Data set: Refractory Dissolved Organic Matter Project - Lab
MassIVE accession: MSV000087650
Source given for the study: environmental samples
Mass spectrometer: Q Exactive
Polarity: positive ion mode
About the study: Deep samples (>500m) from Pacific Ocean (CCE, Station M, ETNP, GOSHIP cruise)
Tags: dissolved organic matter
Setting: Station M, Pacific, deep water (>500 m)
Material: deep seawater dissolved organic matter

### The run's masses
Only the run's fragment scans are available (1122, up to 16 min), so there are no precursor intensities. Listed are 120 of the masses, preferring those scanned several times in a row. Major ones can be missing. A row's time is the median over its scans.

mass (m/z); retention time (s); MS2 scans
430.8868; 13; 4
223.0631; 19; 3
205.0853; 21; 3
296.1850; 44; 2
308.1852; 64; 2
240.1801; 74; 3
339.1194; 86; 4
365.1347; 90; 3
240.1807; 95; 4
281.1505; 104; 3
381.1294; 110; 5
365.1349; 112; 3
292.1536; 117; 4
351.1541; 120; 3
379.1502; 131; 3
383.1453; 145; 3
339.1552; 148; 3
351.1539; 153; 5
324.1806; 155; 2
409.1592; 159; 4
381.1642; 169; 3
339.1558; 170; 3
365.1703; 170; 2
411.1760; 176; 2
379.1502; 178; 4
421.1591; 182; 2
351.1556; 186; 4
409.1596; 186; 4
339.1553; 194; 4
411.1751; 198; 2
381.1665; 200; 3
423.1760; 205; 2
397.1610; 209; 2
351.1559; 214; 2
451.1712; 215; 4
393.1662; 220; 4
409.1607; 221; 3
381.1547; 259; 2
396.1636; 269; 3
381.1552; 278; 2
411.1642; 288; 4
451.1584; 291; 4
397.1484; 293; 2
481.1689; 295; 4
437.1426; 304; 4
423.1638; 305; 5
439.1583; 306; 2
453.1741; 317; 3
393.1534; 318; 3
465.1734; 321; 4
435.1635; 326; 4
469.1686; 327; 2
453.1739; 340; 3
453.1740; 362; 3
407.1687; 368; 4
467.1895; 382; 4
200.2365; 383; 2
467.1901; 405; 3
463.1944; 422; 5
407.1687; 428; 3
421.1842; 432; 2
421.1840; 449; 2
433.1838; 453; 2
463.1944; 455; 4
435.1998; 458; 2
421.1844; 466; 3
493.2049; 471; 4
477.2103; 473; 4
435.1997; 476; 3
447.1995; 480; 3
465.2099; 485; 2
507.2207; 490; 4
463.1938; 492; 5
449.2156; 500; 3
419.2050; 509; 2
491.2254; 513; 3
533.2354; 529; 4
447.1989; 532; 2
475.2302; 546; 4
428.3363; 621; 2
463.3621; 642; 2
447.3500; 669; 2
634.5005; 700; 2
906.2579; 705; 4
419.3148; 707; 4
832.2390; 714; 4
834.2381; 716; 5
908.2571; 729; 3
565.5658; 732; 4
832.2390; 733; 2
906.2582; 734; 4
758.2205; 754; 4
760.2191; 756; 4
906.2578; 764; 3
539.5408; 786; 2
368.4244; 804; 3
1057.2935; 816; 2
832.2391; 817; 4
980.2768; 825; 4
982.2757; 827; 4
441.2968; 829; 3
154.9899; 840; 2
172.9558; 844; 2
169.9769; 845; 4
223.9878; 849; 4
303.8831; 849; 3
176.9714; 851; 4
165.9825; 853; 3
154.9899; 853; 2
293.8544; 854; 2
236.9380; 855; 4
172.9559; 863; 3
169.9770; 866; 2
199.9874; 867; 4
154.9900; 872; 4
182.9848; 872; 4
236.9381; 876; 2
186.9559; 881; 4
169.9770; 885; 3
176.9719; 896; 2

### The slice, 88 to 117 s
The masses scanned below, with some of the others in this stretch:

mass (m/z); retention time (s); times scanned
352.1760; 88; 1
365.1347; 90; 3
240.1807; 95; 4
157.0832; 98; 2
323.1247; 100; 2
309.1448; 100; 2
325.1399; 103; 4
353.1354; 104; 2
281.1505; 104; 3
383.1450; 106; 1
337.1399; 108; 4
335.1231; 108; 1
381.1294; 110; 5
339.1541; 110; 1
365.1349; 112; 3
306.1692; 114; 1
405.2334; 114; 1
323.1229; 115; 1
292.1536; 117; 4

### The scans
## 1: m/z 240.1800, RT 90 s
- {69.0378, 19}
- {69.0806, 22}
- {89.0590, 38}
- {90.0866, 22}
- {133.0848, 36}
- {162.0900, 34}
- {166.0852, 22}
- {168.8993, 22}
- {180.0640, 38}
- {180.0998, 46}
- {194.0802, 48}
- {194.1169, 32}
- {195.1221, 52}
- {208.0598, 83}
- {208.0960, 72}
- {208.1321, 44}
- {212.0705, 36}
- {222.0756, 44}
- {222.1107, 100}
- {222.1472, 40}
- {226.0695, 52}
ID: Composition C10H26NO5+; not identified further. A better scan would help confirm this.

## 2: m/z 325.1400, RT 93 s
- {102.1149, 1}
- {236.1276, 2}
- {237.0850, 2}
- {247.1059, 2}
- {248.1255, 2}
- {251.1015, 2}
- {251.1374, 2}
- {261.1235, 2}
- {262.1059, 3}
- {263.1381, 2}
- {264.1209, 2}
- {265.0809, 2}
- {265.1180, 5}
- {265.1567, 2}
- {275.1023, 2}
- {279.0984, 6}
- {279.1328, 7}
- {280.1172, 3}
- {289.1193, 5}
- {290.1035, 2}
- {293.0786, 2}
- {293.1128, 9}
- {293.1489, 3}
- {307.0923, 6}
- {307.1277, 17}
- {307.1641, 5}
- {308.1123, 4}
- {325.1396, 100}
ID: Likely formula C15H20N2O6 ([M+H]+, ion C15H21N2O6+). Confidence 0.78.
Peak formulas, by exact mass: 325.1396 C15H21N2O6+ precursor; 308.1123 C15H18NO6+; 307.1277 C15H19N2O5+; 293.1128 C14H17N2O5+; 280.1172 C14H18NO5+; 279.1328 C14H19N2O4+; 275.1023 C14H15N2O4+; 265.1180 C13H17N2O4+; 265.0809 C12H13N2O5+; 263.1381 C14H19N2O3+; 262.1059 C14H16NO4+; 251.1374 C13H19N2O3+; 251.1015 C12H15N2O4+; 247.1059 C13H15N2O3+; 236.1276 C13H18NO3+

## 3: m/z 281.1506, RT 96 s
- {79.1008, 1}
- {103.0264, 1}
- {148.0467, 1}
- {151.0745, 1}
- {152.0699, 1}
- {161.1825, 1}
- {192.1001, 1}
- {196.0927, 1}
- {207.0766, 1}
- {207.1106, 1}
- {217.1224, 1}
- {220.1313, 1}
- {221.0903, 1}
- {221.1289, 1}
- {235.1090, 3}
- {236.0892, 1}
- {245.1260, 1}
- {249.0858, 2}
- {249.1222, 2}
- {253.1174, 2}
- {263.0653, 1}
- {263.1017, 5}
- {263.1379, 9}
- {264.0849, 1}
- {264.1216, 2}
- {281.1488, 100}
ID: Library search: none. Formula: undetermined. Neutral losses: C2H6O to 235.1090. Fragments with one fitting formula: 152.0699 C8H10NO2+.

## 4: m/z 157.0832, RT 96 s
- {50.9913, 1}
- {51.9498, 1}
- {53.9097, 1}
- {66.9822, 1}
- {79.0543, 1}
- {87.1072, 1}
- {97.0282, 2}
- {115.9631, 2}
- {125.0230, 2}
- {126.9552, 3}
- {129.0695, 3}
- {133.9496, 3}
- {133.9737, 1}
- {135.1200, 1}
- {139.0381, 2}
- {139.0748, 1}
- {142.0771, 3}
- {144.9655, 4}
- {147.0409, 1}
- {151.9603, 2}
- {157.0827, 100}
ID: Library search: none. Formula: undetermined. Fragments with one fitting formula: 97.0282 C5H5O2+.

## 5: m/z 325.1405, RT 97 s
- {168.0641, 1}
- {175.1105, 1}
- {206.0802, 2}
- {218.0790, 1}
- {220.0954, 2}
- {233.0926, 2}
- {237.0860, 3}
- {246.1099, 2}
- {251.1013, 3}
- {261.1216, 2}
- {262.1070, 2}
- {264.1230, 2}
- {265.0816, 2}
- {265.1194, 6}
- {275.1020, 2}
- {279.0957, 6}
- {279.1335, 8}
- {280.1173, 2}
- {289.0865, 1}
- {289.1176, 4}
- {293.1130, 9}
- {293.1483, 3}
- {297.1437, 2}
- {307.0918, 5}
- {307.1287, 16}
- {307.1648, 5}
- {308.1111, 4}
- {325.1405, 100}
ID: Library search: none. Formula: undetermined. Neutral losses: H2O to 307.1287, CH4O to 293.1130, CH2O2 to 279.1335, C2H4O2 to 265.1194.

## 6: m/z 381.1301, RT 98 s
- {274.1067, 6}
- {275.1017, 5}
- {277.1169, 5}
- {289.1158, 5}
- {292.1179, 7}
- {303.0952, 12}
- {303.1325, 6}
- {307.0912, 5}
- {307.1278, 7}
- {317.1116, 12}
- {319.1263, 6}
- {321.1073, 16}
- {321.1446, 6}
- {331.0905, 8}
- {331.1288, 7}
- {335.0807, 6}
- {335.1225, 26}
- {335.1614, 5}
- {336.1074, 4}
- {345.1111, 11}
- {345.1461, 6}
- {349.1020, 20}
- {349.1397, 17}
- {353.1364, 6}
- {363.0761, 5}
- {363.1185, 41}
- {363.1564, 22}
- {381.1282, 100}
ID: Ion formula probably C20H22NaO6+. A better scan would help confirm this.

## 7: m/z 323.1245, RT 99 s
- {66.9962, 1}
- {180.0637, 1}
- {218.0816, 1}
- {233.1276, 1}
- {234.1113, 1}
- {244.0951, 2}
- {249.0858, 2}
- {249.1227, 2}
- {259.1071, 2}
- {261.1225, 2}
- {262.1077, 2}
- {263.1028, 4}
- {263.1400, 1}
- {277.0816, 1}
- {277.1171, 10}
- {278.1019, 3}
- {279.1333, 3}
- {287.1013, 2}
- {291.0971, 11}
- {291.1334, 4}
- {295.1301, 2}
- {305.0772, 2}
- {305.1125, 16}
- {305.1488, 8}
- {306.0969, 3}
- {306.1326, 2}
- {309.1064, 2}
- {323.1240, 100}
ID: Ion formula probably C15H19N2O6+. Confidence 0.53.
Peak formulas, by exact mass: 323.1240 C15H19N2O6+ precursor; 309.1064 C14H17N2O6+; 306.0969 C15H16NO6+; 305.1125 C15H17N2O5+; 291.0971 C14H15N2O5+; 287.1013 C15H15N2O4+; 279.1333 C14H19N2O4+; 278.1019 C14H16NO5+; 277.1171 C14H17N2O4+; 277.0816 C13H13N2O5+; 263.1028 C13H15N2O4+; 261.1225 C14H17N2O3+; 259.1071 C14H15N2O3+; 249.1227 C13H17N2O3+; 249.0858 C12H13N2O4+; 244.0951 C14H14NO3+; 234.1113 C13H16NO3+; 233.1276 C13H17N2O2+

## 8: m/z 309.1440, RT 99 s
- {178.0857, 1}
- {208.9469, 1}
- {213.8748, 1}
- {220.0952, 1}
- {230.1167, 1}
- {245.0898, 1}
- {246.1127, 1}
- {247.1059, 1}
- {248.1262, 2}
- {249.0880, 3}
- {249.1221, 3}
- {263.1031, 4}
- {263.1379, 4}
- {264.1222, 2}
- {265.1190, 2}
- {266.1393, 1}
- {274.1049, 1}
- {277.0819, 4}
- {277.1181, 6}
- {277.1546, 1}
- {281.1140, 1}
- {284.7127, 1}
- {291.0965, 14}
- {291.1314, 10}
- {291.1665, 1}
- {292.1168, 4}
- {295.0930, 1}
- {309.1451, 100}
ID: Composition C15H21N2O5+; not identified further. A better scan would help confirm this.

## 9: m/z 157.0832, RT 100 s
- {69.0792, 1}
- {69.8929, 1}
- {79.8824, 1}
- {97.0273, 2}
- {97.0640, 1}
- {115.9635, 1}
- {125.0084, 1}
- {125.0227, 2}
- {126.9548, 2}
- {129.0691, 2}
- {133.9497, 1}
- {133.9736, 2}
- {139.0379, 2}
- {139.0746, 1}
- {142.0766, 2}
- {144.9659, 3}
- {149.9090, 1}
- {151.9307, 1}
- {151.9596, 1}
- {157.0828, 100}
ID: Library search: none. Formula: undetermined.

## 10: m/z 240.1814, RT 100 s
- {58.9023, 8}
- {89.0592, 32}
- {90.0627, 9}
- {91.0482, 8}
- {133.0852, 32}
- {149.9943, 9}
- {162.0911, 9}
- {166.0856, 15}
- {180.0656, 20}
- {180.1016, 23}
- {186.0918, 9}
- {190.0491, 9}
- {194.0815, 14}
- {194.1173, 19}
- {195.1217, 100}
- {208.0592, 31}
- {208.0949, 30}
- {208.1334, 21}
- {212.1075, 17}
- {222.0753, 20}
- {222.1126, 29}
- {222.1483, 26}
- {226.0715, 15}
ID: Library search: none. Formula: undetermined.

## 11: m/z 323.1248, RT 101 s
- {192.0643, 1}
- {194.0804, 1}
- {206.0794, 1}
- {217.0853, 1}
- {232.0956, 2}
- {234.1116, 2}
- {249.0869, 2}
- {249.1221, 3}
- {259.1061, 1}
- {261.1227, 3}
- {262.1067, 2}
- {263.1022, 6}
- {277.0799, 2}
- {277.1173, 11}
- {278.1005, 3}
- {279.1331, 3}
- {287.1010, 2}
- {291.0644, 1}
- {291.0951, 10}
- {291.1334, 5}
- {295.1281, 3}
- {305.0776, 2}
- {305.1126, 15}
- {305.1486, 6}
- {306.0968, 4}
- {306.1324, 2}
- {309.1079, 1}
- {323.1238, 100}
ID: Ion formula probably C15H19N2O6+. Confidence 0.53.
Peak formulas, by exact mass: 323.1238 C15H19N2O6+ precursor; 309.1079 C14H17N2O6+; 306.0968 C15H16NO6+; 305.1126 C15H17N2O5+; 295.1281 C14H19N2O5+; 287.1010 C15H15N2O4+; 279.1331 C14H19N2O4+; 278.1005 C14H16NO5+; 277.1173 C14H17N2O4+; 277.0799 C13H13N2O5+; 263.1022 C13H15N2O4+; 262.1067 C14H16NO4+; 261.1227 C14H17N2O3+; 259.1061 C14H15N2O3+; 249.1221 C13H17N2O3+; 249.0869 C12H13N2O4+; 234.1116 C13H16NO3+; 232.0956 C13H14NO3+; 217.0853 C13H13O3+; 194.0804 C10H12NO3+; 192.0643 C10H10NO3+

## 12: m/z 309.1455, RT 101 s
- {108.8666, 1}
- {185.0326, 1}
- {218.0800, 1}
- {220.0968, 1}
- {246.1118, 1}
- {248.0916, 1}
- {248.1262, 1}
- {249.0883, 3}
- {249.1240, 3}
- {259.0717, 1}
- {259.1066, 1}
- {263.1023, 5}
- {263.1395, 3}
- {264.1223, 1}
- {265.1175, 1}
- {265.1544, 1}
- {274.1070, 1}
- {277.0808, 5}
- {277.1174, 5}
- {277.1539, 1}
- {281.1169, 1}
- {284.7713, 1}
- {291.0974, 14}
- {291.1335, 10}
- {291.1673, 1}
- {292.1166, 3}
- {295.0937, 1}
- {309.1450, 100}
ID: Composition C15H21N2O5+; not identified further.

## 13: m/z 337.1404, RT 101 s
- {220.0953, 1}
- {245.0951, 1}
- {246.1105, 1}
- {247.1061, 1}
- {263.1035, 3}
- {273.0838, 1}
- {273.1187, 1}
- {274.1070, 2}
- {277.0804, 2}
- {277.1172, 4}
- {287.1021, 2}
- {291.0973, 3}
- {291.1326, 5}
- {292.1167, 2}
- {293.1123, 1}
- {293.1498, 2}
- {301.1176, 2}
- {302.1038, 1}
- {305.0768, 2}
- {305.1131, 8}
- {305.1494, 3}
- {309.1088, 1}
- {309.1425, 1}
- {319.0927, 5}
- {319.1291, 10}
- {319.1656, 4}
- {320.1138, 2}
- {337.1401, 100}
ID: Ion formula probably C16H21N2O6+.

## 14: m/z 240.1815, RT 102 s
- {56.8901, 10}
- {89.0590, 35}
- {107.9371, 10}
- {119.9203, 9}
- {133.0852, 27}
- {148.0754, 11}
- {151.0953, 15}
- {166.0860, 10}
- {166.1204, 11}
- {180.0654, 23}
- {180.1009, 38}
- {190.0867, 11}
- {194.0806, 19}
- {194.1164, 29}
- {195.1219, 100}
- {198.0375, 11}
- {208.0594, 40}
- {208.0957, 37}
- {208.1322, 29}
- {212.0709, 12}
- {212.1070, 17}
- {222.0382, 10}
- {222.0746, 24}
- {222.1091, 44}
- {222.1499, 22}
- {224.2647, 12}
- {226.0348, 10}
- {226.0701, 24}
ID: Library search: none. Formula: undetermined.

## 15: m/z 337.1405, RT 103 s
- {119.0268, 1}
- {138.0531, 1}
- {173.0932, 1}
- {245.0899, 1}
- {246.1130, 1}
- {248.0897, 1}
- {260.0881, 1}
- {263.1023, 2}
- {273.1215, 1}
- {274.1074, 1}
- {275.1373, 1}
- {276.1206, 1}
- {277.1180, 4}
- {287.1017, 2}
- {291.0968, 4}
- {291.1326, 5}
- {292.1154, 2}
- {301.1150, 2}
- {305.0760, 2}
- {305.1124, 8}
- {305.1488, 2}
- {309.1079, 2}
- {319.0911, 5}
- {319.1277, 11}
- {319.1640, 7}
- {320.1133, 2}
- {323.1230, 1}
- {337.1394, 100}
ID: Ion formula probably C16H21N2O6+. Confidence 0.81.
Peak formulas, by exact mass: 337.1394 C16H21N2O6+ precursor; 323.1230 C15H19N2O6+; 319.1277 C16H19N2O5+; 309.1079 C14H17N2O6+; 305.1124 C15H17N2O5+; 291.1326 C15H19N2O4+; 291.0968 C14H15N2O5+; 287.1017 C15H15N2O4+; 277.1180 C14H17N2O4+; 275.1373 C15H19N2O3+; 274.1074 C15H16NO4+; 273.1215 C15H17N2O3+; 263.1023 C13H15N2O4+

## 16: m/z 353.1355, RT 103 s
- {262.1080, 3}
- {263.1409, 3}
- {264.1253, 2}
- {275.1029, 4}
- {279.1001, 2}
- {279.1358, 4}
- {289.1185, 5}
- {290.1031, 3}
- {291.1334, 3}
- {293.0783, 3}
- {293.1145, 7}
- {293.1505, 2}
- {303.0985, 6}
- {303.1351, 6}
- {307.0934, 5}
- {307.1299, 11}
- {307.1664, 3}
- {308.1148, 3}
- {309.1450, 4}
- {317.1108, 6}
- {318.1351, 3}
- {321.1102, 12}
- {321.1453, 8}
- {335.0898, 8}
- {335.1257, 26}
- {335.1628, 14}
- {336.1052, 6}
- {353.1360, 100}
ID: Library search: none. Formula: undetermined. Neutral losses: CH2O2 to 307.1299, C2H6O to 307.0934, C2H4O2 to 293.1145, CH2O2 + H2O to 289.1185.

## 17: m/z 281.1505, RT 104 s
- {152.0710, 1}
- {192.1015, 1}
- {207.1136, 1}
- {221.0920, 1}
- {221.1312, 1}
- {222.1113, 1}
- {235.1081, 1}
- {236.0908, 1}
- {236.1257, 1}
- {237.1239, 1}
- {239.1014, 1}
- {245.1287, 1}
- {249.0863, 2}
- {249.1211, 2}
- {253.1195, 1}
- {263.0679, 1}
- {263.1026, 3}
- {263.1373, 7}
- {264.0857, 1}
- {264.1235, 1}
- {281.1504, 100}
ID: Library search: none. Formula: undetermined. Neutral losses: NH3 to 264.1235, C2H4 to 253.1195, 2 H2O to 245.1287, C2H6O to 235.1081.

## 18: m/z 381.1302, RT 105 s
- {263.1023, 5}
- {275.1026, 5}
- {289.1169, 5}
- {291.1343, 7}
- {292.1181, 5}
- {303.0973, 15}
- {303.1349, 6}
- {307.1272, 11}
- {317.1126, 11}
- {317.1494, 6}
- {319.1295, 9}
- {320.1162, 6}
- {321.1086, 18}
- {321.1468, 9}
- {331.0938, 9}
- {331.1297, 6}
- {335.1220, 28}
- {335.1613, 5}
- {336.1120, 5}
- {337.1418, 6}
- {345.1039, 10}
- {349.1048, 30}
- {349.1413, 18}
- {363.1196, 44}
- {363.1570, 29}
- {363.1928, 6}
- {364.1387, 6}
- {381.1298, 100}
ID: Likely metal adduct ion. Confidence 0.64.

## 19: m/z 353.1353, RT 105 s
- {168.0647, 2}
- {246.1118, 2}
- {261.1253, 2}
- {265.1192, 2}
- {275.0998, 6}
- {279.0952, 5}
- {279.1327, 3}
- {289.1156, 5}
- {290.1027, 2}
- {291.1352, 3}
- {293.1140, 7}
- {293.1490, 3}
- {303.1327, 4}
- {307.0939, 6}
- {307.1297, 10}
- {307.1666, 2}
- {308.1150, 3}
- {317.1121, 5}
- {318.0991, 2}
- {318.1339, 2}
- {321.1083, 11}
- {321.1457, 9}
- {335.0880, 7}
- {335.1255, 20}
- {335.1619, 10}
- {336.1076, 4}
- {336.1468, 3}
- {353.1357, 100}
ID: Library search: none. Formula: undetermined. Neutral losses: CH4O to 321.1083, CH2O2 to 307.1297, C2H6O to 307.0939, C2H4O2 to 293.1140. Fragments with one fitting formula: 168.0647 C8H10NO3+.

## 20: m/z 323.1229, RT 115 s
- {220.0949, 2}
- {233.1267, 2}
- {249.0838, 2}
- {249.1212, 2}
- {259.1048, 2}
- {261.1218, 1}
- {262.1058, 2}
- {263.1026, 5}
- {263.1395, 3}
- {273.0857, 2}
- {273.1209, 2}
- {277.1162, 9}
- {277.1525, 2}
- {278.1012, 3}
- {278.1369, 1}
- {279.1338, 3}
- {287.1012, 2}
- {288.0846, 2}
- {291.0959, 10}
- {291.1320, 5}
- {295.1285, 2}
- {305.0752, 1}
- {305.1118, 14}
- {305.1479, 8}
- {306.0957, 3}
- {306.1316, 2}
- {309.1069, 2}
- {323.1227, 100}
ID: Ion formula probably C15H19N2O6+. Confidence 0.53.
Peak formulas, by exact mass: 323.1227 C15H19N2O6+ precursor; 309.1069 C14H17N2O6+; 306.0957 C15H16NO6+; 305.1118 C15H17N2O5+; 295.1285 C14H19N2O5+; 291.0959 C14H15N2O5+; 288.0846 C15H14NO5+; 287.1012 C15H15N2O4+; 279.1338 C14H19N2O4+; 278.1012 C14H16NO5+; 277.1162 C14H17N2O4+; 273.0857 C14H13N2O4+; 263.1026 C13H15N2O4+; 262.1058 C14H16NO4+; 261.1218 C14H17N2O3+; 259.1048 C11H17NO6+•; 233.1267 C13H17N2O2+

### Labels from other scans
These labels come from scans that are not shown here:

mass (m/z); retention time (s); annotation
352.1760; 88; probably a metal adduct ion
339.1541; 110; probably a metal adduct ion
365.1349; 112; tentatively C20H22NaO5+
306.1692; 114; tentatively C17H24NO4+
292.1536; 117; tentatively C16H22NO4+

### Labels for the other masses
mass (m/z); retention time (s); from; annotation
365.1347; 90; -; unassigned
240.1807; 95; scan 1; probably C10H26NO5+
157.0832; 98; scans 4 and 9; unassigned
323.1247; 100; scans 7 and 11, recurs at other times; tentatively C15H19N2O6+ (perhaps background, or a peak's tail)
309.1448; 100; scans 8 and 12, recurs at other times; probably C15H21N2O5+ (perhaps background, or a peak's tail)
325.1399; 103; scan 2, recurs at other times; probably C15H20N2O6 [M+H]+ (perhaps background, or a peak's tail)
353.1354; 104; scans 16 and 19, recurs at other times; unassigned (perhaps background, or a peak's tail)
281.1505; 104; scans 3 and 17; unassigned
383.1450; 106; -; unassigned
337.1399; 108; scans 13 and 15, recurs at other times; tentatively C16H21N2O6+ (perhaps background, or a peak's tail)
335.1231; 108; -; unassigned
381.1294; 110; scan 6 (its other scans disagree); tentatively C20H22NaO6+
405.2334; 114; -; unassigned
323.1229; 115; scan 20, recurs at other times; tentatively C15H19N2O6+ (perhaps background, or a peak's tail)